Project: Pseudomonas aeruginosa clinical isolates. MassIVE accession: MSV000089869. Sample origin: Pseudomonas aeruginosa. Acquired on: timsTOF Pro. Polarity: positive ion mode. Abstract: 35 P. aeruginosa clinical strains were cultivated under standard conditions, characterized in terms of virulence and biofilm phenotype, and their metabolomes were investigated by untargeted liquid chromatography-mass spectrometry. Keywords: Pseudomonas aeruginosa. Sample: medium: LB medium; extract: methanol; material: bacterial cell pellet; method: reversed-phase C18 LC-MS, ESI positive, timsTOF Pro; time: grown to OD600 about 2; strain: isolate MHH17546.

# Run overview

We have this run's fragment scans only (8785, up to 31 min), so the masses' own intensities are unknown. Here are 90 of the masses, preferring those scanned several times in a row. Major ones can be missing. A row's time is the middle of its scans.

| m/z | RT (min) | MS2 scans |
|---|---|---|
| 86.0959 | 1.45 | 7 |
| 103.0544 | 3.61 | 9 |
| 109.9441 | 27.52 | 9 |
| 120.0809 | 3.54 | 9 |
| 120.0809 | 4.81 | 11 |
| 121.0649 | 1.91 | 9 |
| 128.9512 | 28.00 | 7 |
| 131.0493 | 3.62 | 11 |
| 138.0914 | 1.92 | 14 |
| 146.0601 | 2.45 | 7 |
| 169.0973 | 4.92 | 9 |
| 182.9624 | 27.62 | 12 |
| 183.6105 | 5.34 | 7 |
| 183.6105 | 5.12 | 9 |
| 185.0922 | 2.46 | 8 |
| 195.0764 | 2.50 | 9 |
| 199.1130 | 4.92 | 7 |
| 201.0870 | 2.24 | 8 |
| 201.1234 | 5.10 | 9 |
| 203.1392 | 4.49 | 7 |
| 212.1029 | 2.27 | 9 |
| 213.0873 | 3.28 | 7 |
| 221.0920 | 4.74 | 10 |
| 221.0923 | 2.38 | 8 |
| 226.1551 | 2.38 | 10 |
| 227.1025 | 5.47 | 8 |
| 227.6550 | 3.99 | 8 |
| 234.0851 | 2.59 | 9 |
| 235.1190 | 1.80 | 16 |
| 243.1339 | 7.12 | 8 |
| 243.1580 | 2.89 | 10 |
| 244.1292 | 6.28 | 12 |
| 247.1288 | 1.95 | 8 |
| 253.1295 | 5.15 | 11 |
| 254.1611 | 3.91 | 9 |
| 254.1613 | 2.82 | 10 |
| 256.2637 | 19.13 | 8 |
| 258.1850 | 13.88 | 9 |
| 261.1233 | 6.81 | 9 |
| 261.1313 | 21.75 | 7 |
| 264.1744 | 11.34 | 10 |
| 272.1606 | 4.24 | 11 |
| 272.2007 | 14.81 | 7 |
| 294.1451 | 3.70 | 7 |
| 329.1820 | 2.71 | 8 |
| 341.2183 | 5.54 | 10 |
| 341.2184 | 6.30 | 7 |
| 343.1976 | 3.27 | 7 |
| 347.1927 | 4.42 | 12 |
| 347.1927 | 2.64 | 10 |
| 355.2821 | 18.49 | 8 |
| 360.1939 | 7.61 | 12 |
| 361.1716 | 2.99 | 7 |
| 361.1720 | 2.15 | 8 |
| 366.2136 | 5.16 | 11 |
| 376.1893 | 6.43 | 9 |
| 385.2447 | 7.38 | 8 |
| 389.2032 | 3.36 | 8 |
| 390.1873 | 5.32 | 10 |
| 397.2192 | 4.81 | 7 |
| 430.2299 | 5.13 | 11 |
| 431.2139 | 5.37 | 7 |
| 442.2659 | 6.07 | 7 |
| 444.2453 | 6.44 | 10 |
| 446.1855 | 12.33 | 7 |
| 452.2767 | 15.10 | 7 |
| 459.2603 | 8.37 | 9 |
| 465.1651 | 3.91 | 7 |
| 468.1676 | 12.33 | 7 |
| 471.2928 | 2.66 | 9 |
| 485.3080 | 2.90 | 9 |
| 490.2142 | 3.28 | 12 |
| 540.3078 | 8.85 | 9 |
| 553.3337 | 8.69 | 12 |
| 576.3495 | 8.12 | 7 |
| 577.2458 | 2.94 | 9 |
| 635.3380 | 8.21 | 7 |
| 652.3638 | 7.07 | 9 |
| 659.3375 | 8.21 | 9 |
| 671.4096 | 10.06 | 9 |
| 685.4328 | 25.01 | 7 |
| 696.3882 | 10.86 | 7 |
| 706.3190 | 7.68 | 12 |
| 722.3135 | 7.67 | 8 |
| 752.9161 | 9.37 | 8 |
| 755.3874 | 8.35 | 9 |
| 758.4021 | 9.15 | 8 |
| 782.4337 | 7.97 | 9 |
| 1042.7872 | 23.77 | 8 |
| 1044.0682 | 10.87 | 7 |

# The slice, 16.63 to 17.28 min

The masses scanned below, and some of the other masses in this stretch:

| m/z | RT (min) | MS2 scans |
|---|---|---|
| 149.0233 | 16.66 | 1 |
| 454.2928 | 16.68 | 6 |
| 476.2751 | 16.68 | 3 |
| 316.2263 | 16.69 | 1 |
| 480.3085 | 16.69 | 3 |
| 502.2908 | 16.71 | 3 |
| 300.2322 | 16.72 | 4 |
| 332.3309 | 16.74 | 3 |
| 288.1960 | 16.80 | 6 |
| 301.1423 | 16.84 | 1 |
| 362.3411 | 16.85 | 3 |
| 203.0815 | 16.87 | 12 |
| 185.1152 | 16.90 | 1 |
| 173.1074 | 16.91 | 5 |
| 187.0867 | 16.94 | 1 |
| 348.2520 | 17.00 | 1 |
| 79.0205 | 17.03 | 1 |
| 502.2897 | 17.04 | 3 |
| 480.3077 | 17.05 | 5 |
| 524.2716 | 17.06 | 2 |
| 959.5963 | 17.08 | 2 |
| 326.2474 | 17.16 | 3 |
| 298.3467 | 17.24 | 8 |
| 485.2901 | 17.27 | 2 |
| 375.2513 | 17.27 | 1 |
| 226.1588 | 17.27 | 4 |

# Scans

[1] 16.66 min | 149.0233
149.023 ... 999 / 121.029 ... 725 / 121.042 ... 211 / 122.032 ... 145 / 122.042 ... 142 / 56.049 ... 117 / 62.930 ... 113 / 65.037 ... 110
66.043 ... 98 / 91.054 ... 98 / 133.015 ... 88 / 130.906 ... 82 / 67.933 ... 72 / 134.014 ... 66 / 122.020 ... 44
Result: The ion is C8H5O3+.

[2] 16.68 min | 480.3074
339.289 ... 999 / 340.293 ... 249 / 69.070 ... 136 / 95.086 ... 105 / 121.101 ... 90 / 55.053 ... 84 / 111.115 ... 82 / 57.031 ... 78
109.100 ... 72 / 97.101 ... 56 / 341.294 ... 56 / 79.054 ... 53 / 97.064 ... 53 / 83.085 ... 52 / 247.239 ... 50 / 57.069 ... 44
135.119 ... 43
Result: Fragments are those of a lysophosphatidylethanolamine. Mass fits LPE 18:1, C23H46NO7P, as [M+H]+. Double-bond position and branching are not determined.
Annotated peaks: m/z 57.069 C4H9+; m/z 69.070 C5H9+; m/z 79.054 C6H7+; m/z 83.085 C6H11+; m/z 95.086 C7H11+; m/z 97.064 C6H9O+; m/z 97.101 C7H13+; m/z 121.101 C9H13+; m/z 339.289 C21H39O3+

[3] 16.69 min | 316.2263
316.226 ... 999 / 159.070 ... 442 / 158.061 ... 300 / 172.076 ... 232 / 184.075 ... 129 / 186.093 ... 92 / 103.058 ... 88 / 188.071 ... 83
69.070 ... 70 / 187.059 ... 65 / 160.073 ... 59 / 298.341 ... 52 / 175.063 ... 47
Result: Ion formula probably C20H30NO2+. Another ion of the same compound would help confirm this.

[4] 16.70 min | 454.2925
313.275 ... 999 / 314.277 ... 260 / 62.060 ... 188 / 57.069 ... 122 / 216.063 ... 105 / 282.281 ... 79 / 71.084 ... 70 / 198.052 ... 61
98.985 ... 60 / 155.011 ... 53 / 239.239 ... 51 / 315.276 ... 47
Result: Level 3: LPE 16:0 | C21H44NO7P | [M+H]+.
Annotated peaks: m/z 57.069 C4H9+; m/z 62.060 C2H8NO+; m/z 98.985 H4O4P+; m/z 155.011 C3H8O5P+; m/z 198.052 C5H13NO5P+; m/z 216.063 C5H15NO6P+; m/z 313.275 C19H37O3+

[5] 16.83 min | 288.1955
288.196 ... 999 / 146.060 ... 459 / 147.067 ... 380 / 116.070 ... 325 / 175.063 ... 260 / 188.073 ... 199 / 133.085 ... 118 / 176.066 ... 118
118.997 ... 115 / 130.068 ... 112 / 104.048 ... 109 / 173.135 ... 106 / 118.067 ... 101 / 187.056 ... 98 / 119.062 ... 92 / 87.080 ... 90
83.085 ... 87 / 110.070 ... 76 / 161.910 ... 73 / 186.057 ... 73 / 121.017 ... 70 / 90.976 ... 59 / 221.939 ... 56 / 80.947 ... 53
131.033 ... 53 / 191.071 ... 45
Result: The ion is C18H26NO2+.

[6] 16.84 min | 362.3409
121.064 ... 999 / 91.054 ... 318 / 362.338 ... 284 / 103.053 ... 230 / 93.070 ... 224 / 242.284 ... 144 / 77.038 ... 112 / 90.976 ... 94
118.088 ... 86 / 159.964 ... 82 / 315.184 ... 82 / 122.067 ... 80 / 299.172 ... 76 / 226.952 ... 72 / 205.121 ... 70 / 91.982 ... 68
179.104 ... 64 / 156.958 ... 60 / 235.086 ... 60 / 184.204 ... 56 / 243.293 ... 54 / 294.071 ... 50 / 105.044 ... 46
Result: Formula candidates: C24H44NO+ 0.64. If right, neutral C24H43NO, [M+H]+. Under C24H44NO+: fragment formulas: 242.284 C16H36N+, 121.064 C8H9O+, 93.070 C7H9+, 91.054 C7H7+, 77.038 C6H5+.

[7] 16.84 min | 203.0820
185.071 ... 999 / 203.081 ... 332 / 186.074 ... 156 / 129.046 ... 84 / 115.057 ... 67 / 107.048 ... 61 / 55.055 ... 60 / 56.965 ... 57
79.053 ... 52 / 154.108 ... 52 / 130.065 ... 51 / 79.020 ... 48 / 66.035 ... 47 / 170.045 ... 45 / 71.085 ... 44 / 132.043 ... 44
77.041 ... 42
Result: [M+H]+ of C11H10N2O2, probably Vasicinone, O=c1c2ccccc2nc2n1CCC2O. Confidence 0.81. Class: Diazanaphthalenes. This scan alone may not settle the call.
Possible structures for C11H10N2O2 [M+H]+ (probability): Vasicinone, O=c1c2ccccc2nc2n1CCC2O 81%; something else 19%
Annotated peaks: m/z 107.048 C7H7O+; m/z 129.046 C8H5N2+; m/z 130.065 C9H8N+; m/z 185.071 C11H9N2O+; m/z 203.081 precursor

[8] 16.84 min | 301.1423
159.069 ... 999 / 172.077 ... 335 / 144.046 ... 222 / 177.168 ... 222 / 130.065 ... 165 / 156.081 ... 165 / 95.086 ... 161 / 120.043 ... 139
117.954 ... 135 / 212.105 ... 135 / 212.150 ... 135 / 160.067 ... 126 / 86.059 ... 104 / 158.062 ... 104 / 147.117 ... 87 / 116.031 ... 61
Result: Low-mass fragments fit 156.081 C11H10N+, 147.117 C11H15+, 130.065 C9H8N+, 95.086 C7H11+.

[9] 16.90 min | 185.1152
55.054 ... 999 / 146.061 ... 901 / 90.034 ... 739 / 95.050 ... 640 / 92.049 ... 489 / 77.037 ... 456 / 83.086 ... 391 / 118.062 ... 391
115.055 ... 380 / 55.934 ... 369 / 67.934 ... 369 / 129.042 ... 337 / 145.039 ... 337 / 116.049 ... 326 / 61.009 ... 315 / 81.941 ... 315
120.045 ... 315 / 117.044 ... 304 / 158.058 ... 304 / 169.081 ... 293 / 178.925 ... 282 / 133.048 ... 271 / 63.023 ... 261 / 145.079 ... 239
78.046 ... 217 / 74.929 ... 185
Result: Low-mass fragments fit 55.054 C4H7+.

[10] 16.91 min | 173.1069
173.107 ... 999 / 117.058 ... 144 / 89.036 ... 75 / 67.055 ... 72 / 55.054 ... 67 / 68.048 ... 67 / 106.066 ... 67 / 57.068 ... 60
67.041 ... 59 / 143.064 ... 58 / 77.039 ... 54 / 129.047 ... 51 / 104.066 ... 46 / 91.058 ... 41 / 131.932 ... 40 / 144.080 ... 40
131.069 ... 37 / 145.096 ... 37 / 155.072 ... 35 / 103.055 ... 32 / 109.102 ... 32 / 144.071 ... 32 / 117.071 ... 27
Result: Ion formula probably C11H13N2+.

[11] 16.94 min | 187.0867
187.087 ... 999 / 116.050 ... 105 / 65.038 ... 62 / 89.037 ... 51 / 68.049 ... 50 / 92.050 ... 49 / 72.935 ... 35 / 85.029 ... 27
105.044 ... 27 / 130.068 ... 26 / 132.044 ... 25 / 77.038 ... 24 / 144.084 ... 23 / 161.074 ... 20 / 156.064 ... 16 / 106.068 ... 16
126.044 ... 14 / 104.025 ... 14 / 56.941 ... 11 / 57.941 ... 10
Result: Ion C11H11N2O+, likely [M+H]+ of C11H10N2O; structure open. Confidence 0.92.
Possible structures for C11H10N2O [M+H]+ (probability): Deoxyvasicinone, O=c1c2ccccc2nc2n1CCC2 39%; something else 61%
Annotated peaks: m/z 65.038 C5H5+; m/z 68.049 C4H6N+; m/z 77.038 C6H5+; m/z 92.050 C6H6N+; m/z 104.025 C7H4O+•; m/z 105.044 C6H5N2+; m/z 116.050 C8H6N+; m/z 132.044 C8H6NO+; m/z 187.087 precursor

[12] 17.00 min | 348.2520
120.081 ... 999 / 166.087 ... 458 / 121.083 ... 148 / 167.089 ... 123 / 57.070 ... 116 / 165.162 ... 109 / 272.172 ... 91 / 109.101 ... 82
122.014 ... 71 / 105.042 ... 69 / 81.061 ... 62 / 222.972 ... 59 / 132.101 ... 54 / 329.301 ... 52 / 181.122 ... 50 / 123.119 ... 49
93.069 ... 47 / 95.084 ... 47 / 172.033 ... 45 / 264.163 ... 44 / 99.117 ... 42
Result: Ion formula probably C21H34NO3+. This scan alone may not settle the call. Confidence 0.85.
Annotated peaks: m/z 57.070 C4H9+; m/z 99.117 C7H15+; m/z 109.101 C8H13+; m/z 120.081 C8H10N+; m/z 181.122 C11H17O2+

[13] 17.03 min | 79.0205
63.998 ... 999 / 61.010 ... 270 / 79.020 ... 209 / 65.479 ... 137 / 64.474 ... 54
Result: The ion is C2H7OS+. Confidence 0.91.
Possible structures for C2H6OS [M+H]+ (probability): Dimethyl sulfoxide, C[S+](C)[O-] 9%; 2-Mercaptoethanol, OCCS 7%; methylsulfanyloxymethane, COSC 4%; C=S(C)O 4%; 1-sulfanylethanol, CC(O)S 4%; something else 72%
Annotated peaks: m/z 61.010 C2H5S+

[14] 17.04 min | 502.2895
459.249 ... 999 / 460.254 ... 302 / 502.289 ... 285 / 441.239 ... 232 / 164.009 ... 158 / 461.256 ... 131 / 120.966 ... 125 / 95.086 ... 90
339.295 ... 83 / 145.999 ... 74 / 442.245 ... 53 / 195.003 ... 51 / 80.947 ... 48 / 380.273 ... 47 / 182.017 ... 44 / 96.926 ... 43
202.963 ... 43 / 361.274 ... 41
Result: Ion C23H46NNaO7P+, likely [M+Na]+ of C23H46NO7P; structure open. Confidence 0.96. Class: Glycerophospholipids.
Annotated peaks: m/z 95.086 C7H11+; m/z 145.999 C2H6NNaO3P+; m/z 195.003 C3H9NaO6P+; m/z 441.239 C21H39NaO6P+; m/z 459.249 C21H41NaO7P+; m/z 502.289 precursor

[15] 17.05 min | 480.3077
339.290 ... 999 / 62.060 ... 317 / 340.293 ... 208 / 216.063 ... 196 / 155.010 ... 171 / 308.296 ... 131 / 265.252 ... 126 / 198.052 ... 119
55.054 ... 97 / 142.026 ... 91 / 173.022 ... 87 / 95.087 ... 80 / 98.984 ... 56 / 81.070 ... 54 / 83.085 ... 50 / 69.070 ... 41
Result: Appears at about the same time as scan 14, and the two masses fit one molecule, C23H46NO7P, as [M+Na]+ there and [M+H]+ here. [M+H]+ of LPE 18:1, C23H46NO7P (rule-based lipid annotation).
Annotated peaks: m/z 55.054 C4H7+; m/z 62.060 C2H8NO+; m/z 69.070 C5H9+; m/z 81.070 C6H9+; m/z 83.085 C6H11+; m/z 98.984 H4O4P+; m/z 142.026 C2H9NO4P+; m/z 155.010 C3H8O5P+; m/z 173.022 C3H10O6P+; m/z 198.052 C5H13NO5P+; m/z 216.063 C5H15NO6P+; m/z 265.252 C18H33O+; m/z 308.296 C20H38NO+; m/z 339.290 C21H39O3+

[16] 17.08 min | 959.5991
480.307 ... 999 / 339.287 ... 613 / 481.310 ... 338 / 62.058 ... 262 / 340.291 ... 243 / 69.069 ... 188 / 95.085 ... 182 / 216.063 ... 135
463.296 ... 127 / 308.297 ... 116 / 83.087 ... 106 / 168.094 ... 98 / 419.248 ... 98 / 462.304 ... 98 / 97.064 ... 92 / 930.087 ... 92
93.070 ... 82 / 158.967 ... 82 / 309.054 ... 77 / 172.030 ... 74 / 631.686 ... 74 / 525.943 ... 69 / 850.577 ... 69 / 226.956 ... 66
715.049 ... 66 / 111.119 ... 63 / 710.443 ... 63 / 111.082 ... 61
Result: Low-mass fragments fit 95.085 C7H11+, 93.070 C7H9+.

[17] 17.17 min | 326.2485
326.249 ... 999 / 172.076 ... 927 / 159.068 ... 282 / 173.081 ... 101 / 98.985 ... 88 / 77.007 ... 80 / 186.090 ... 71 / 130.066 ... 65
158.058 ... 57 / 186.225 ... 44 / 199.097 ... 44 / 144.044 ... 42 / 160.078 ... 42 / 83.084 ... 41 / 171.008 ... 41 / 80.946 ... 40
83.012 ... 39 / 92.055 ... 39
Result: Ion C22H32NO+, likely [M+H]+ of C22H31NO; structure open. This scan alone may not settle the call. Confidence 0.80.
Possible structures for C22H31NO [M+H]+ (probability): 2-[(Z)-dodec-7-enyl]-1-methylquinolin-4-one, CCCCC=CCCCCCCc1cc(=O)c2ccccc2n1C 6%; 2-[(Z)-dodec-5-enyl]-1-methylquinolin-4-one, CCCCCCC=CCCCCc1cc(=O)c2ccccc2n1C 4%; something else 90%
Annotated peaks: m/z 144.044 C9H6NO+; m/z 159.068 C10H9NO+•; m/z 172.076 C11H10NO+; m/z 326.249 precursor

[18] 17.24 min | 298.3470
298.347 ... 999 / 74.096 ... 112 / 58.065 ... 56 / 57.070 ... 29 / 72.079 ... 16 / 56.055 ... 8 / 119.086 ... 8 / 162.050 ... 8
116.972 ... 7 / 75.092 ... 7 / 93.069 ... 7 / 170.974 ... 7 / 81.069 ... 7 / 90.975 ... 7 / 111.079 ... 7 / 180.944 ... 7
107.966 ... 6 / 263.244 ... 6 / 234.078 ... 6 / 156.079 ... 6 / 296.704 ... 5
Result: The ion is C20H44N+. Confidence 0.97. Class: Organonitrogen compounds. This scan alone may not settle the call.
Annotated peaks: m/z 57.070 C4H9+; m/z 58.065 C3H8N+; m/z 74.096 C4H12N+; m/z 298.347 precursor

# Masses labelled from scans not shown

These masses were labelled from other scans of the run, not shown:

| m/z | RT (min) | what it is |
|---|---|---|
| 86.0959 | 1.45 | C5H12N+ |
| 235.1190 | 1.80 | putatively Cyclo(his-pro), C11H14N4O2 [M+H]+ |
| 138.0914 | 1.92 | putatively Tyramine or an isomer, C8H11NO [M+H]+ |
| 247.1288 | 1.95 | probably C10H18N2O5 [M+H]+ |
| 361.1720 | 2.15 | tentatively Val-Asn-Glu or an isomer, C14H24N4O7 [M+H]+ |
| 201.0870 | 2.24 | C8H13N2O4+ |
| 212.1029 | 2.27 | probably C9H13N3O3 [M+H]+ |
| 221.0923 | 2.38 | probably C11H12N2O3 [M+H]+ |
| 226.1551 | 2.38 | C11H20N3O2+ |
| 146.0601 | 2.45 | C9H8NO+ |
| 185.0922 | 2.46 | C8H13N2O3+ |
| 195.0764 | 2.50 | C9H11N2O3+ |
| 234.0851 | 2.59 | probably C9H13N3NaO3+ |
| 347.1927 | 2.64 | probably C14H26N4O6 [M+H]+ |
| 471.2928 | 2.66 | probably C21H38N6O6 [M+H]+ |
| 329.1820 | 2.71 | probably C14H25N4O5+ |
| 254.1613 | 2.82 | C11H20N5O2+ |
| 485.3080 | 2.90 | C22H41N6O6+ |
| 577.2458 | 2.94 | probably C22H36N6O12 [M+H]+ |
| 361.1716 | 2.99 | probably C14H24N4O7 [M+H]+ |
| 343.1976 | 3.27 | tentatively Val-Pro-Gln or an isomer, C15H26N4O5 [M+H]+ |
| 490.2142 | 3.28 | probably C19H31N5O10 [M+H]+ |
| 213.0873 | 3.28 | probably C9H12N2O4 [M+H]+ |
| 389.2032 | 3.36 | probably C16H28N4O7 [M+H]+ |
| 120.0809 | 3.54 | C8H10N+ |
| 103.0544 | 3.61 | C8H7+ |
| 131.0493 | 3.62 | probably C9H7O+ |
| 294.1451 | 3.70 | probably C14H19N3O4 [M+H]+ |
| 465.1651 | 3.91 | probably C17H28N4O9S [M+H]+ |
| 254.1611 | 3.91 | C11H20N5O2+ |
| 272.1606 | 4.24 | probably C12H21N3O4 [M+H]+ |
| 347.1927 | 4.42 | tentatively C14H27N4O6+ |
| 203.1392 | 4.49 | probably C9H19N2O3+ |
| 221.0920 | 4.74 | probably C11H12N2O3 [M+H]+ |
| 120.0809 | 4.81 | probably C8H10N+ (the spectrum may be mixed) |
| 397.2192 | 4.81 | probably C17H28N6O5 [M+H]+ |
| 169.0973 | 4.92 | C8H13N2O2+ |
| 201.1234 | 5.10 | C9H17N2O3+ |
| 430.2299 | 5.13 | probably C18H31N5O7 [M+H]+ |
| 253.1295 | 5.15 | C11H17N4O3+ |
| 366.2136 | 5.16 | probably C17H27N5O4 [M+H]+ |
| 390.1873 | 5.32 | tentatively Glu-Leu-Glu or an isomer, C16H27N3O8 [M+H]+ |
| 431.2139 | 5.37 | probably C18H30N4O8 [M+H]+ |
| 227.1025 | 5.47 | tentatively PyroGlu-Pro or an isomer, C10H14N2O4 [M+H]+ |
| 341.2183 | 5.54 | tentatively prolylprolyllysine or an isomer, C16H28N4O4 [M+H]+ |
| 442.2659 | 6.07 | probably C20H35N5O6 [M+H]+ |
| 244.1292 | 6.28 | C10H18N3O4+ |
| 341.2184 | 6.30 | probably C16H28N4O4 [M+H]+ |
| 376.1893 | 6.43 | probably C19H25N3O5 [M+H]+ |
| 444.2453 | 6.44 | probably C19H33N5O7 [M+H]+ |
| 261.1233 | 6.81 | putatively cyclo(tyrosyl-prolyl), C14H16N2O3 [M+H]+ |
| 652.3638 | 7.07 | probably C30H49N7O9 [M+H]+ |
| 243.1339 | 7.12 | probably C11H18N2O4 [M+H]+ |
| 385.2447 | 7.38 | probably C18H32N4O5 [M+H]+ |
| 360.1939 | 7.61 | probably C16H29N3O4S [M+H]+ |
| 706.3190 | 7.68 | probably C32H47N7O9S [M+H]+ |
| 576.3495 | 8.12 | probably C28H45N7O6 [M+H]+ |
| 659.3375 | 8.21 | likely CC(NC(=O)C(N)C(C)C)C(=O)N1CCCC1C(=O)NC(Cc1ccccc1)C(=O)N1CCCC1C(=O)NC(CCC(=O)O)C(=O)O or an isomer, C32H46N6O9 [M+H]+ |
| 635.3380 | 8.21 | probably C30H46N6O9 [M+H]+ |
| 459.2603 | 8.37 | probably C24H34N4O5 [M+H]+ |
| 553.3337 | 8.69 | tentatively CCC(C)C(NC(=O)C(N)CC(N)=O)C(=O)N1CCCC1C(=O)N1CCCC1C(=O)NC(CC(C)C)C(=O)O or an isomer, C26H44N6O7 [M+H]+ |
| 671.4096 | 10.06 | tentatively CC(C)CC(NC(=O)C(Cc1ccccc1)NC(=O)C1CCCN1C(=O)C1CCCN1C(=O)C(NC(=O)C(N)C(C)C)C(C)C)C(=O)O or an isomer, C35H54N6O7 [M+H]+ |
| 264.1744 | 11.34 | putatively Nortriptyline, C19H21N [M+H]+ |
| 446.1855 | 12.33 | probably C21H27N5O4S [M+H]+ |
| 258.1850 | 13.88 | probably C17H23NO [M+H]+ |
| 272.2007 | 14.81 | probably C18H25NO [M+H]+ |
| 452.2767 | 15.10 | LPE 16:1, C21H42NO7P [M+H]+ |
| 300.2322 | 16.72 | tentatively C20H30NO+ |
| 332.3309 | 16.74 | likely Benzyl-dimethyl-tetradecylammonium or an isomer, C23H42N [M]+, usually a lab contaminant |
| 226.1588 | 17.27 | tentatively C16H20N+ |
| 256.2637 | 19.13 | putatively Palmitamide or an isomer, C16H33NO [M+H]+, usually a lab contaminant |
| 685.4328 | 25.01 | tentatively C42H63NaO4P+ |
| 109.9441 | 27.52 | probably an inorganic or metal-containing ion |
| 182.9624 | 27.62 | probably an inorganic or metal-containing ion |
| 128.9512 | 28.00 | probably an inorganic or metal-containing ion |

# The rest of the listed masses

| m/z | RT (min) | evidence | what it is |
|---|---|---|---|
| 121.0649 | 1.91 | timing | probably [M+H-NH3]+ of the molecule that gives 138.0914 (putatively Tyramine or an isomer) |
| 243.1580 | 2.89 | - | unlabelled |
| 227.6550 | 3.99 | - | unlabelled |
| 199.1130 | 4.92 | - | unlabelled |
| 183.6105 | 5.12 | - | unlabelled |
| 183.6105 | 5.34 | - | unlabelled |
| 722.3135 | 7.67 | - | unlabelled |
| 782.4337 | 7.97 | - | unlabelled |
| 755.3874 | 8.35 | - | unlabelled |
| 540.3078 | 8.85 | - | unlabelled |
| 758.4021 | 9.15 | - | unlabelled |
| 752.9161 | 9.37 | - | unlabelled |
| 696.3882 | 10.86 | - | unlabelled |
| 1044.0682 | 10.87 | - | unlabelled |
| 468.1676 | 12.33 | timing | probably [M+Na]+ of the molecule that gives 446.1855 (C21H27N5O4S) |
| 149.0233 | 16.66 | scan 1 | probably C8H5O3+ |
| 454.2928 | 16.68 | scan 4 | LPE 16:0, C21H44NO7P [M+H]+ |
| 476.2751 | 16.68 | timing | probably [M+Na]+ of the molecule that gives 454.2928 (LPE 16:0) |
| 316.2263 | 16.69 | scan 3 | tentatively C20H30NO2+ |
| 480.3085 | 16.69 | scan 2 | LPE 18:1, C23H46NO7P [M+H]+ |
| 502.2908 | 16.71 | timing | probably [M+Na]+ of the molecule that gives 480.3085 (LPE 18:1) |
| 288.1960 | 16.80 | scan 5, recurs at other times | probably C18H26NO2+ (perhaps background, or a peak's tail) |
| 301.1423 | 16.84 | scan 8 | unlabelled |
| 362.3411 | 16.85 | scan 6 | unlabelled |
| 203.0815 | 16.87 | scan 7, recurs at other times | likely Vasicinone, C11H10N2O2 [M+H]+ (perhaps background, or a peak's tail) |
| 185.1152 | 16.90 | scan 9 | unlabelled |
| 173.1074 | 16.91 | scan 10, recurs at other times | tentatively C11H13N2+ (perhaps background, or a peak's tail) |
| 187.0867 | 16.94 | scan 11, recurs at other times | probably C11H10N2O [M+H]+ (perhaps background, or a peak's tail) |
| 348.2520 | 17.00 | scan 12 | tentatively C21H34NO3+ |
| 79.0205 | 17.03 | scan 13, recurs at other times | C2H7OS+ (perhaps background, or a peak's tail) |
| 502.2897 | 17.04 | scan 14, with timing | probably [M+Na]+ of the molecule that gives 480.3077 (LPE 18:1) |
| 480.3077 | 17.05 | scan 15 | LPE 18:1, C23H46NO7P [M+H]+ |
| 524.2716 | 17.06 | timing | probably [M+2Na-H]+ of the molecule that gives 480.3077 (LPE 18:1) |
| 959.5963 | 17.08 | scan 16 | unlabelled |
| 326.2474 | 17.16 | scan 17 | probably C22H31NO [M+H]+ |
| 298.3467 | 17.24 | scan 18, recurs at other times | probably C20H44N+ (perhaps background, or a peak's tail) |
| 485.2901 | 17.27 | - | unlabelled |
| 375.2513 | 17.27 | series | likely an ethoxylated polymer, one of a series with steps of C2H4O |
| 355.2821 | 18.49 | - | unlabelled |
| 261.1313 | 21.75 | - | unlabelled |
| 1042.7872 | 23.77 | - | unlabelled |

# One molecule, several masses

- At 1.92 min, 2 masses probably come from one molecule, putatively Tyramine or an isomer (C8H11NO): 138.0914 [M+H]+ and 121.0649 [M+H-NH3]+.
- At 12.33 min, 2 masses probably come from one molecule, C21H27N5O4S: 446.1855 [M+H]+ and 468.1676 [M+Na]+.
- At 16.68 min, 2 masses probably come from one molecule, LPE 16:0 (C21H44NO7P): 454.2928 [M+H]+ and 476.2751 [M+Na]+.
- At 16.69 min, 2 masses probably come from one molecule, LPE 18:1 (C23H46NO7P): 480.3085 [M+H]+ and 502.2908 [M+Na]+.
- At 17.05 min, 3 masses probably come from one molecule, LPE 18:1 (C23H46NO7P): 480.3077 [M+H]+, 502.2897 [M+Na]+ and 524.2716 [M+2Na-H]+.